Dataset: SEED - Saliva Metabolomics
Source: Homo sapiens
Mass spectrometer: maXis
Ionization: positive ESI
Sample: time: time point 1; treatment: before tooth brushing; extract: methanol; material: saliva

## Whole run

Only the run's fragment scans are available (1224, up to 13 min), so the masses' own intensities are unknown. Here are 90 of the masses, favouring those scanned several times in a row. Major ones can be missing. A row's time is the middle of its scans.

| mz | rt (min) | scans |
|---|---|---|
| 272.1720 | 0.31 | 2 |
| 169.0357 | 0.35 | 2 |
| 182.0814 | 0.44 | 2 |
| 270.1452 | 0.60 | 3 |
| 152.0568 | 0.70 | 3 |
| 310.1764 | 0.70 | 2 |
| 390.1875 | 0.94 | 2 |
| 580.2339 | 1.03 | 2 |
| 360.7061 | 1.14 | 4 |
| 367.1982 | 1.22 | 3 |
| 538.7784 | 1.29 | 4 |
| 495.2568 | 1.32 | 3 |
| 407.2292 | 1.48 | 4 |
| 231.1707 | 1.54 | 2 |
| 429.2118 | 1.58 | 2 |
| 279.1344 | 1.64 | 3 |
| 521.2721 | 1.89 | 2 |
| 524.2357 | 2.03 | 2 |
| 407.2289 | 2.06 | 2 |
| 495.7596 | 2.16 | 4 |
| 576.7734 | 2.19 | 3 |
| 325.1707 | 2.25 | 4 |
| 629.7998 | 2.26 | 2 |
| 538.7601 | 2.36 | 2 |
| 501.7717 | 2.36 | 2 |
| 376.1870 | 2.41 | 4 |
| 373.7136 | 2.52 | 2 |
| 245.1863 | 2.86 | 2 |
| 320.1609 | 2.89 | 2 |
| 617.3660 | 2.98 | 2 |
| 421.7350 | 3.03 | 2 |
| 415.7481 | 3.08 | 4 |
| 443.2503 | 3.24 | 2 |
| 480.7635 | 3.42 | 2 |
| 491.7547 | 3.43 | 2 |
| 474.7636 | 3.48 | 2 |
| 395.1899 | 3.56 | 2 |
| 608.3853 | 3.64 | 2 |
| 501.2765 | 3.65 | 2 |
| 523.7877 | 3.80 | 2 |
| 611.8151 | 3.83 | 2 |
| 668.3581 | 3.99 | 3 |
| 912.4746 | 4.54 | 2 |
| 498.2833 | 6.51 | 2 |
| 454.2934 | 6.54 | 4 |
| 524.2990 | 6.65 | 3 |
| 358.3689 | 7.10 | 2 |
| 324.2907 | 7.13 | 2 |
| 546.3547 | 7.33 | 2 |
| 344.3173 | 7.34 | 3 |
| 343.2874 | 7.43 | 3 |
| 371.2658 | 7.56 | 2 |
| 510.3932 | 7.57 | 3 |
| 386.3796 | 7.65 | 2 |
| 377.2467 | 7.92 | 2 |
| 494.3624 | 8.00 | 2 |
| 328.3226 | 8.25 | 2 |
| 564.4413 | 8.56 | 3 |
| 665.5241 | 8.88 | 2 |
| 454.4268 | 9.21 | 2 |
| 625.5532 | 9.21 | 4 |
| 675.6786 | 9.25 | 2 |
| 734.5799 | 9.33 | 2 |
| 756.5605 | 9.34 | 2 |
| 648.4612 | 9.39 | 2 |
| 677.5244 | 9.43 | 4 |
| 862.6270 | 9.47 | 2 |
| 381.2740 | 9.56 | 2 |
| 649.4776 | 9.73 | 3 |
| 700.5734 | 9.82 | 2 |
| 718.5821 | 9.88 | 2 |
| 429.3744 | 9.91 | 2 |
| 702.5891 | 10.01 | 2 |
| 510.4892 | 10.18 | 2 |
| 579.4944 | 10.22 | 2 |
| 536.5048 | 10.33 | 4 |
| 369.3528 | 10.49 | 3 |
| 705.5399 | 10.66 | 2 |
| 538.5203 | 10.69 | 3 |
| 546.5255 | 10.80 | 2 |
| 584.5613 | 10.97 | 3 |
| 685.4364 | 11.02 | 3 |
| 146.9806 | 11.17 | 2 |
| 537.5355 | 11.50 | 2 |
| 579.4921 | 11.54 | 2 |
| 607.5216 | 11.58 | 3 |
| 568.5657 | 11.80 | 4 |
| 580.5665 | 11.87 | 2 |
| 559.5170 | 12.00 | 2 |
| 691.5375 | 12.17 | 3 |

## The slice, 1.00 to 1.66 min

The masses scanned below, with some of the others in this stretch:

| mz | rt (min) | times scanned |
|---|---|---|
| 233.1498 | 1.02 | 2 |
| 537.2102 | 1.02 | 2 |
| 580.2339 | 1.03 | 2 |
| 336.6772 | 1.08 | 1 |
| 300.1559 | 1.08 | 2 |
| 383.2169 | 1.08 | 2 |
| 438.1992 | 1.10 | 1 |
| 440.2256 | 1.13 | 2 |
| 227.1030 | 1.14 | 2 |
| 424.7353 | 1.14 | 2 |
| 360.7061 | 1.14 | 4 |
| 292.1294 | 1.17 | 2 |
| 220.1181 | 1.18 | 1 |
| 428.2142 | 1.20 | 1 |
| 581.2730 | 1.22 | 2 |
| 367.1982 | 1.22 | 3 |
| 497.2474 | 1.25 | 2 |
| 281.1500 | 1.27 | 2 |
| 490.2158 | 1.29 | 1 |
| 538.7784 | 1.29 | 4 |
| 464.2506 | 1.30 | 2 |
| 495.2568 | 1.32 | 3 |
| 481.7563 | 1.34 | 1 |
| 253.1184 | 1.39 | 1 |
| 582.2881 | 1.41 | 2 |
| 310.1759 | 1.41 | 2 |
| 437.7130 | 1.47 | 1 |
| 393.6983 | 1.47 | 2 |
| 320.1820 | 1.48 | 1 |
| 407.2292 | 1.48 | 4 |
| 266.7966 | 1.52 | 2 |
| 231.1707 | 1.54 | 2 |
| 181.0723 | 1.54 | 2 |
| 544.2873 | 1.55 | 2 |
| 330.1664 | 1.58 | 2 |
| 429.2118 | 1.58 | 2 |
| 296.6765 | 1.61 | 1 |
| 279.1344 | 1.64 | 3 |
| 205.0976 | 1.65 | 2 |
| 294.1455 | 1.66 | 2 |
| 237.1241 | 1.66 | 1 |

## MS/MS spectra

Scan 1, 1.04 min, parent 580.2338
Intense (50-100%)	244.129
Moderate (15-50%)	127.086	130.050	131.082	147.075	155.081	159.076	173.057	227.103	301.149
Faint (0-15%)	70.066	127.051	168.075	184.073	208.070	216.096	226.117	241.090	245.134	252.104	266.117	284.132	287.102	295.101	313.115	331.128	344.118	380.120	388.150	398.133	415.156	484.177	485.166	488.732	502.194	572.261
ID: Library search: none. No confident formula. Small ions: 159.076 C6H11N2O3+, 131.082 C5H11N2O2+, 130.050 C5H8NO3+, 127.051 C5H7N2O2+, 70.066 C4H8N+.

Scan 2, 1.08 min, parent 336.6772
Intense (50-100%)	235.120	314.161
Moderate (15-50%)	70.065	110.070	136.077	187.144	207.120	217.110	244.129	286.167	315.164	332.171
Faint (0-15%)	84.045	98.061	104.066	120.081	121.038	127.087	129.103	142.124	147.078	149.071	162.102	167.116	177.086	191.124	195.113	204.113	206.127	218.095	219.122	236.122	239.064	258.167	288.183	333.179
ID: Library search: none. No confident formula. Small ions: 136.077 C8H10NO+, 129.103 C6H13N2O+, 127.087 C6H11N2O+, 120.081 C8H10N+, 98.061 C5H8NO+, 84.045 C4H6NO+, 70.065 C4H8N+. Commonly read as 136.077 (tyrosine immonium), 70.065 (proline immonium), though other structures fit.

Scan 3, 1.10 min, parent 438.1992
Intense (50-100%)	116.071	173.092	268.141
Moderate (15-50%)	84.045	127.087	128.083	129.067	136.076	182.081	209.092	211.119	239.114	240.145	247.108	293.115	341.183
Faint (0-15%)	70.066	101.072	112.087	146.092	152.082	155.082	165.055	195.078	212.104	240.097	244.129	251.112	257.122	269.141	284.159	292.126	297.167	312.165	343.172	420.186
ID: Tentative composition C19H28N5O7+. Estimated probability 0.56.
Assigned peaks:
- 70.066 C4H8N+
- 84.045 C4H6NO+
- 101.072 C4H9N2O+
- 112.087 C5H10N3+
- 116.071 C5H10NO2+
- 127.087 C6H11N2O+
- 128.083 C5H10N3O+
- 129.067 C5H9N2O2+
- 136.076 C8H10NO+
- 146.092 C5H12N3O2+
- 152.082 C7H10N3O+
- 155.082 C7H11N2O2+
- 165.055 C9H9O3+
- 173.092 C7H13N2O3+
- 182.081 C9H12NO3+
- 195.078 C9H11N2O3+
- 209.092 C10H13N2O3+
- 212.104 C9H14N3O3+
- 240.145 C9H22NO6+
- 244.129 C10H18N3O4+
- 247.108 C13H15N2O3+
- 269.141 C15H17N4O+
- 292.126 C9H18N5O6+
- 293.115 C14H17N2O5+
- 341.183 C15H25N4O5+ (C4H3NO2 lost)
Chance of each structure for C19H27N5O7 [M+H]+:
- NC(=O)CCC(N)C(=O)NC(CCC(N)=O)C(=O)NC(Cc1ccc(O)cc1)C(=O)O 0.10
- Cc1cc(O)cc(C(NC(=O)CCC(NC(=O)C(N)CCC(N)=O)C(N)=O)C(=O)O)c1 0.05
- not listed 0.85

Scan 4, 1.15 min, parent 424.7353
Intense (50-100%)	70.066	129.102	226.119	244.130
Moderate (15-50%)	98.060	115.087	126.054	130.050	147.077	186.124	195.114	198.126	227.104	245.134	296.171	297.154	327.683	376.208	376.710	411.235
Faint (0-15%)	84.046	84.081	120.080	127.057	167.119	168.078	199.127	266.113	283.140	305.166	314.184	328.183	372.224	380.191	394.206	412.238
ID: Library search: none. No confident formula. Small ions: 147.077 C5H11N2O3+, 130.050 C5H8NO3+, 129.102 C6H13N2O+, 115.087 C5H11N2O+, 98.060 C5H8NO+, 84.081 C5H10N+, 70.066 C4H8N+. Commonly read as 70.066 (proline immonium), though other structures fit.

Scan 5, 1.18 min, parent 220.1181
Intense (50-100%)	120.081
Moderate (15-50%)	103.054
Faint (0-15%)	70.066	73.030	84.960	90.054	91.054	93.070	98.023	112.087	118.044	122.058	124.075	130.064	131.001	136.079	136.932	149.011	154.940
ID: [M+H]+ of C9H17NO5, probably pantothenic acid, CC(C)(CO)C(O)C(=O)NCCC(=O)O. This scan alone may not settle the call. Estimated probability 0.83.
Assigned peaks:
- 70.066 C4H8N+
- 90.054 C3H8NO2+
- 91.054 C7H7+
- 93.070 C7H9+
- 98.023 C4H4NO2+
- 103.054 C8H7+
- 120.081 C8H10N+
- 124.075 C7H10NO+
Chance of each structure for C9H17NO5 [M+H]+:
- pantothenic acid, CC(C)(CO)C(O)C(=O)NCCC(=O)O 0.83
- not listed 0.17

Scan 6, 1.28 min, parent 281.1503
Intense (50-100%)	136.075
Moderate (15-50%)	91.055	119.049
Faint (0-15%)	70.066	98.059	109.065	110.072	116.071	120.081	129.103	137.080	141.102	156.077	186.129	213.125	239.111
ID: Formula C14H20N2O4, ion [M+H]+. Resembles Tyrosyl-Valine (CC(C)C(NC(=O)C(N)Cc1ccc(O)cc1)C(=O)O) but not peak for peak; possibly an isomer. (Carboxylic acids and derivatives).
Assigned peaks:
- 70.066 C4H8N+
- 91.055 C7H7+
- 116.071 C5H10NO2+
- 119.049 C8H7O+
- 136.075 C8H10NO+

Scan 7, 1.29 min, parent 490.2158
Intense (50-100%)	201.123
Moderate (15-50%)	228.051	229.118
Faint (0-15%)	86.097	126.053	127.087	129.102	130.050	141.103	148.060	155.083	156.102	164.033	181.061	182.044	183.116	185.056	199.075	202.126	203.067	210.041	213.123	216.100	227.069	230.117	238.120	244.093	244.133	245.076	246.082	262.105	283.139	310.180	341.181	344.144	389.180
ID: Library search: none. No confident formula. Small ions: 86.097 C5H12N+.

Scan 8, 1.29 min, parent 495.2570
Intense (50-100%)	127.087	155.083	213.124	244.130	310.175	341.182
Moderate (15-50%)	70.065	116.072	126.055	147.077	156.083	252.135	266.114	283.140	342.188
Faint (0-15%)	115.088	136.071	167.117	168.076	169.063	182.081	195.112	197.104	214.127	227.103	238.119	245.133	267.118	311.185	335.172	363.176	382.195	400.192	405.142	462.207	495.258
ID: Tentative composition C22H35N6O7+. This scan alone may not settle the call. Estimated probability 0.72.
Assigned peaks:
- 70.065 C4H8N+
- 115.088 C5H11N2O+
- 126.055 C6H8NO2+
- 127.087 C6H11N2O+
- 136.071 C3H10N3O3+
- 147.077 C5H11N2O3+
- 155.083 C7H11N2O2+
- 182.081 C9H12NO3+
- 195.112 C8H13N5O+•
- 197.104 C8H13N4O2+
- 213.124 C10H17N2O3+
- 227.103 C10H15N2O4+
- 238.119 C11H16N3O3+
- 244.130 C10H18N3O4+
- 252.135 C12H18N3O3+
- 266.114 C12H16N3O4+
- 335.172 C16H23N4O4+
- 341.182 C15H25N4O5+
- 495.258 C22H35N6O7+ precursor

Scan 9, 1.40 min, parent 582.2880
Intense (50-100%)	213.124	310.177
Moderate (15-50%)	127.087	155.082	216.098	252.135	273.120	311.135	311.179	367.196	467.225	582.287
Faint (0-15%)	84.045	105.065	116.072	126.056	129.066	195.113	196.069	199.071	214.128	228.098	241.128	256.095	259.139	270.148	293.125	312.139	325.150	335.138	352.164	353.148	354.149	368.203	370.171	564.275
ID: Likely formula C25H39N7O9 ([M+H]+, ion C25H40N7O9+). Estimated probability 0.95. Class: Polypeptides.
Assigned peaks:
- 116.072 C5H10NO2+
- 126.056 C6H8NO2+
- 127.087 C6H11N2O+
- 129.066 C5H9N2O2+
- 155.082 C7H11N2O2+
- 195.113 C10H15N2O2+
- 213.124 C10H17N2O3+
- 216.098 C8H14N3O4+
- 241.128 C9H21O7+
- 252.135 C12H18N3O3+
- 310.177 C15H24N3O4+
- 368.203 C14H30N3O8+
- 467.225 C20H31N6O7+
- 582.287 C25H40N7O9+ precursor
Chance of each structure for C25H39N7O9 [M+H]+:
- NC(=O)CCC(NC(=O)C(N)CO)C(=O)NCC(=O)N1CCCC1C(=O)N1CCCC1C(=O)N1CCCC1C(=O)O (in silico) 0.21
- not listed 0.79

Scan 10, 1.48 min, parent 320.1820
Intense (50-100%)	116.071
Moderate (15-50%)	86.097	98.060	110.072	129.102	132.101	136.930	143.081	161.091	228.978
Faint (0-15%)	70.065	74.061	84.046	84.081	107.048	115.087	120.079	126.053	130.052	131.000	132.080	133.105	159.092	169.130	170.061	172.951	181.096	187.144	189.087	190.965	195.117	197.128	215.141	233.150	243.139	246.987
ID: Likely formula C13H25N3O6 ([M+H]+, ion C13H26N3O6+). Estimated probability 0.94. Class: Carboxylic acids and derivatives.
Assigned peaks:
- 70.065 C4H8N+
- 74.061 C3H8NO+
- 84.046 C4H6NO+
- 84.081 C5H10N+
- 86.097 C5H12N+
- 98.060 C5H8NO+
- 110.072 C5H8N3+
- 115.087 C5H11N2O+
- 116.071 C5H10NO2+
- 129.102 C6H13N2O+
- 132.101 C6H14NO2+
- 143.081 C6H11N2O2+
- 159.092 C10H11N2+
- 170.061 C11H8NO+
- 187.144 C9H19N2O2+
- 189.087 C7H13N2O4+
- 197.128 C10H17N2O2+
- 233.150 C10H21N2O4+ (C3H5NO2 lost)
Chance of each structure for C13H25N3O6 [M+H]+:
- Ser-Thr-Ile, CCC(C)C(NC(=O)C(NC(=O)C(N)CO)C(C)O)C(=O)O 0.10
- Ser-Thr-Leu, CC(C)CC(NC(=O)C(NC(=O)C(N)CO)C(C)O)C(=O)O 0.10
- not listed 0.80

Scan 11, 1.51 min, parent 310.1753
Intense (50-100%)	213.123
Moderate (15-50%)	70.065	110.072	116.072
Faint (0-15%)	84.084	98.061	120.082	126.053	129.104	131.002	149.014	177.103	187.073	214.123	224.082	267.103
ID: Tentatively Pro-Pro-Pro, O=C(O)C1CCCN1C(=O)C1CCCN1C(=O)C1CCCN1 or a related isomer (C15H23N3O4, [M+H]+). Estimated probability 0.59.
Assigned peaks:
- 70.065 C4H8N+
- 98.061 C5H8NO+
- 110.072 C5H8N3+
- 116.072 C5H10NO2+
- 120.082 C8H10N+
- 129.104 C6H13N2O+
- 177.103 C10H13N2O+
- 213.123 C10H17N2O3+ (C5H7NO lost)
- 214.123 C14H16NO+

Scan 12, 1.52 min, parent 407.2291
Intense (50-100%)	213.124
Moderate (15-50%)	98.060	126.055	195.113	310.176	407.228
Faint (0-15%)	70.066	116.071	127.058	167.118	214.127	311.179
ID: Likely formula C20H30N4O5 ([M+H]+, ion C20H31N4O5+). Estimated probability 0.99.
Assigned peaks:
- 70.066 C4H8N+
- 98.060 C5H8NO+
- 116.071 C5H10NO2+
- 126.055 C6H8NO2+
- 167.118 C9H15N2O+
- 195.113 C10H15N2O2+
- 213.124 C10H17N2O3+
- 310.176 C15H24N3O4+ (C5H7NO lost)
- 407.228 C20H31N4O5+ precursor
Chance of each structure for C20H30N4O5 [M+H]+:
- O=C(O)C1CCCN1C(=O)C1CCCN1C(=O)C1CCCN1C(=O)C1CCCN1 (in silico) 0.22
- O=C(OC(=O)C1CCCN1C(=O)C1CCCN1)C1CCCN1C(=O)C1CCCN1 0.04
- not listed 0.74

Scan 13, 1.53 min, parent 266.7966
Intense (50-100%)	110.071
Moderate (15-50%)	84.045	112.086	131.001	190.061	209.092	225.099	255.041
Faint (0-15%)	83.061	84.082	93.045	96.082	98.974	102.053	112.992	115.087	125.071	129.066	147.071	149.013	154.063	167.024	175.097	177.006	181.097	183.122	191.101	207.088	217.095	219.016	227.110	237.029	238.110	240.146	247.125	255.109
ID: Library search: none. No confident formula.

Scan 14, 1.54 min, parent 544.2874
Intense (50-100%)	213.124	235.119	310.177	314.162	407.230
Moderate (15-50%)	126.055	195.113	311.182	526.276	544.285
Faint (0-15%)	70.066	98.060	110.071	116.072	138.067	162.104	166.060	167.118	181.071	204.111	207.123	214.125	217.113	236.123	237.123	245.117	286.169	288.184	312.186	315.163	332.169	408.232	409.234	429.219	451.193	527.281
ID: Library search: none. No confident formula. Losses from the precursor: H2O to 526.276. Small ions: 110.071 C5H8N3+.

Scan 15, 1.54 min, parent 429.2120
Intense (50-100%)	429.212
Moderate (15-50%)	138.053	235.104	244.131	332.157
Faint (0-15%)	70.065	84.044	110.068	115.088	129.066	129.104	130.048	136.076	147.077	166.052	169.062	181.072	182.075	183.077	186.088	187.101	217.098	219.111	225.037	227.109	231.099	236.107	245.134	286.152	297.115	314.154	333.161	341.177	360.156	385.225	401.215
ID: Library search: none. No confident formula. Small ions: 169.062 C7H9N2O3+, 147.077 C5H11N2O3+, 136.076 C8H10NO+, 129.066 C5H9N2O2+, 84.044 C4H6NO+, 70.065 C4H8N+.

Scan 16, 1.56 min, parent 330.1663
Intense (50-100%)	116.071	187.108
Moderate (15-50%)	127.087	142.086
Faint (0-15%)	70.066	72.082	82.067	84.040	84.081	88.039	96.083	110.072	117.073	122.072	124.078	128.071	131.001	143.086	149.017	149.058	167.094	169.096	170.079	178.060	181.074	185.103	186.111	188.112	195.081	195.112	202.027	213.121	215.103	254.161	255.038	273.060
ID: [M+H]+ of C14H23N3O6; probably Asp-Val-Pro, CC(C)C(NC(=O)C(N)CC(=O)O)C(=O)N1CCCC1C(=O)O or a near isomer. Estimated probability 0.71.
Assigned peaks:
- 70.066 C4H8N+
- 72.082 C4H10N+
- 110.072 C5H8N3+
- 116.071 C5H10NO2+
- 122.072 C6H8N3+
- 127.087 C6H11N2O+
- 128.071 C6H10NO2+
- 143.086 C11H11+
- 187.108 C8H15N2O3+

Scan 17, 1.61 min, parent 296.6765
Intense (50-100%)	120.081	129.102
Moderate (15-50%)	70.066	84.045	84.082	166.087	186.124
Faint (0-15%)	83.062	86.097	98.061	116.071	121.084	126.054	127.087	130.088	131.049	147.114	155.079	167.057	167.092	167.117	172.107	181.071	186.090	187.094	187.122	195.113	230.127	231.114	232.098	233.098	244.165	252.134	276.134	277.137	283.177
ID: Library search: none. No confident formula. Small ions: 84.082 C5H10N+, 84.045 C4H6NO+, 70.066 C4H8N+. Commonly read as 84.082 (lysine or pipecolate immonium), 84.045 (glutamate or glutamine fragment), 70.066 (proline immonium), though other structures fit.

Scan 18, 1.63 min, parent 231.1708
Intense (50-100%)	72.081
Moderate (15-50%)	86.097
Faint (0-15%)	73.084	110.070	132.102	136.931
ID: Likely formula C11H22N2O3 ([M+H]+, ion C11H23N2O3+). Estimated probability 0.99. Class: Carboxylic acids and derivatives.
Assigned peaks:
- 72.081 C4H10N+
- 86.097 C5H12N+
- 132.102 C6H14NO2+ (C5H9NO lost)
Chance of each structure for C11H22N2O3 [M+H]+:
- Valylleucine, CC(C)CC(NC(=O)C(N)C(C)C)C(=O)O 0.08
- ValylIsoleucine, CCC(C)C(NC(=O)C(N)C(C)C)C(=O)O 0.05
- not listed 0.87

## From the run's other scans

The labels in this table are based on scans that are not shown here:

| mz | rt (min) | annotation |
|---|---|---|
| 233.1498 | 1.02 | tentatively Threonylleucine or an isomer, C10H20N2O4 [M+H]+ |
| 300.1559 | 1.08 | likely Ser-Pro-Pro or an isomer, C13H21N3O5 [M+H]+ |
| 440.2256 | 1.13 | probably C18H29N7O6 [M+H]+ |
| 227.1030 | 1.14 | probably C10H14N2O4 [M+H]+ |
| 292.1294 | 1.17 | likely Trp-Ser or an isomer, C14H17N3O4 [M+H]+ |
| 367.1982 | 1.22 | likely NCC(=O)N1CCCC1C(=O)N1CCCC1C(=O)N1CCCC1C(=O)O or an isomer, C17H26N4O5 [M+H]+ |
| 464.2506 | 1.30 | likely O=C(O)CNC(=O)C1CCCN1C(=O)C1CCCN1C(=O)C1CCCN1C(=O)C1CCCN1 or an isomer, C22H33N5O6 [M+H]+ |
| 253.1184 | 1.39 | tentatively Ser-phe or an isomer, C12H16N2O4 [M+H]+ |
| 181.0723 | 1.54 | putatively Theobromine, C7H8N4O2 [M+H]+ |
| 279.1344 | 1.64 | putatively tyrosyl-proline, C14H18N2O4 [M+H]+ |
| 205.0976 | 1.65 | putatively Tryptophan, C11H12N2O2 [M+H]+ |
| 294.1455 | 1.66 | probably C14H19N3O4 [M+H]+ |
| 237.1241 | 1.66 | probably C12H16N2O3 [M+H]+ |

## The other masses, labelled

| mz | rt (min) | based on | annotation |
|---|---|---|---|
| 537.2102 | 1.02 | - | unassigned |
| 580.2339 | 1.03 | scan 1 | unassigned |
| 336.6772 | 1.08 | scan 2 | unassigned |
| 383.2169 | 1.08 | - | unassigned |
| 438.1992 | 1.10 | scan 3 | tentatively C19H28N5O7+ |
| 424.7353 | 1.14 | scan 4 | unassigned |
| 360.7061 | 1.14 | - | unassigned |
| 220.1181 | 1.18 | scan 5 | likely pantothenic acid, C9H17NO5 [M+H]+ |
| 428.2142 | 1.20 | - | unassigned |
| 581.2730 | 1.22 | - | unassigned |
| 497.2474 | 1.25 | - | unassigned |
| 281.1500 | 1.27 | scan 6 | tentatively Tyrosyl-Valine or an isomer, C14H20N2O4 [M+H]+ |
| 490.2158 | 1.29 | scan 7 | unassigned |
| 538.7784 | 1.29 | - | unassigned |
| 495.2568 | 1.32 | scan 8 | tentatively C22H35N6O7+ |
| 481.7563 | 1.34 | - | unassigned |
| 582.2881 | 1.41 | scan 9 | probably C25H39N7O9 [M+H]+ |
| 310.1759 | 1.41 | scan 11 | tentatively Pro-Pro-Pro or an isomer, C15H23N3O4 [M+H]+ |
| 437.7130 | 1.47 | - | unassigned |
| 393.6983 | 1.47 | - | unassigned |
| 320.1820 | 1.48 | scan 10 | probably C13H25N3O6 [M+H]+ |
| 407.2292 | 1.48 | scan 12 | probably C20H30N4O5 [M+H]+ |
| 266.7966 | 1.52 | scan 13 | unassigned |
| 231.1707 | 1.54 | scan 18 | probably C11H22N2O3 [M+H]+ |
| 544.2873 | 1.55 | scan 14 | unassigned |
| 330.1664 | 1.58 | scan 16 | likely Asp-Val-Pro or an isomer, C14H23N3O6 [M+H]+ |
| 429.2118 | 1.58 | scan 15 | unassigned |
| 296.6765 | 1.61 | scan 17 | unassigned |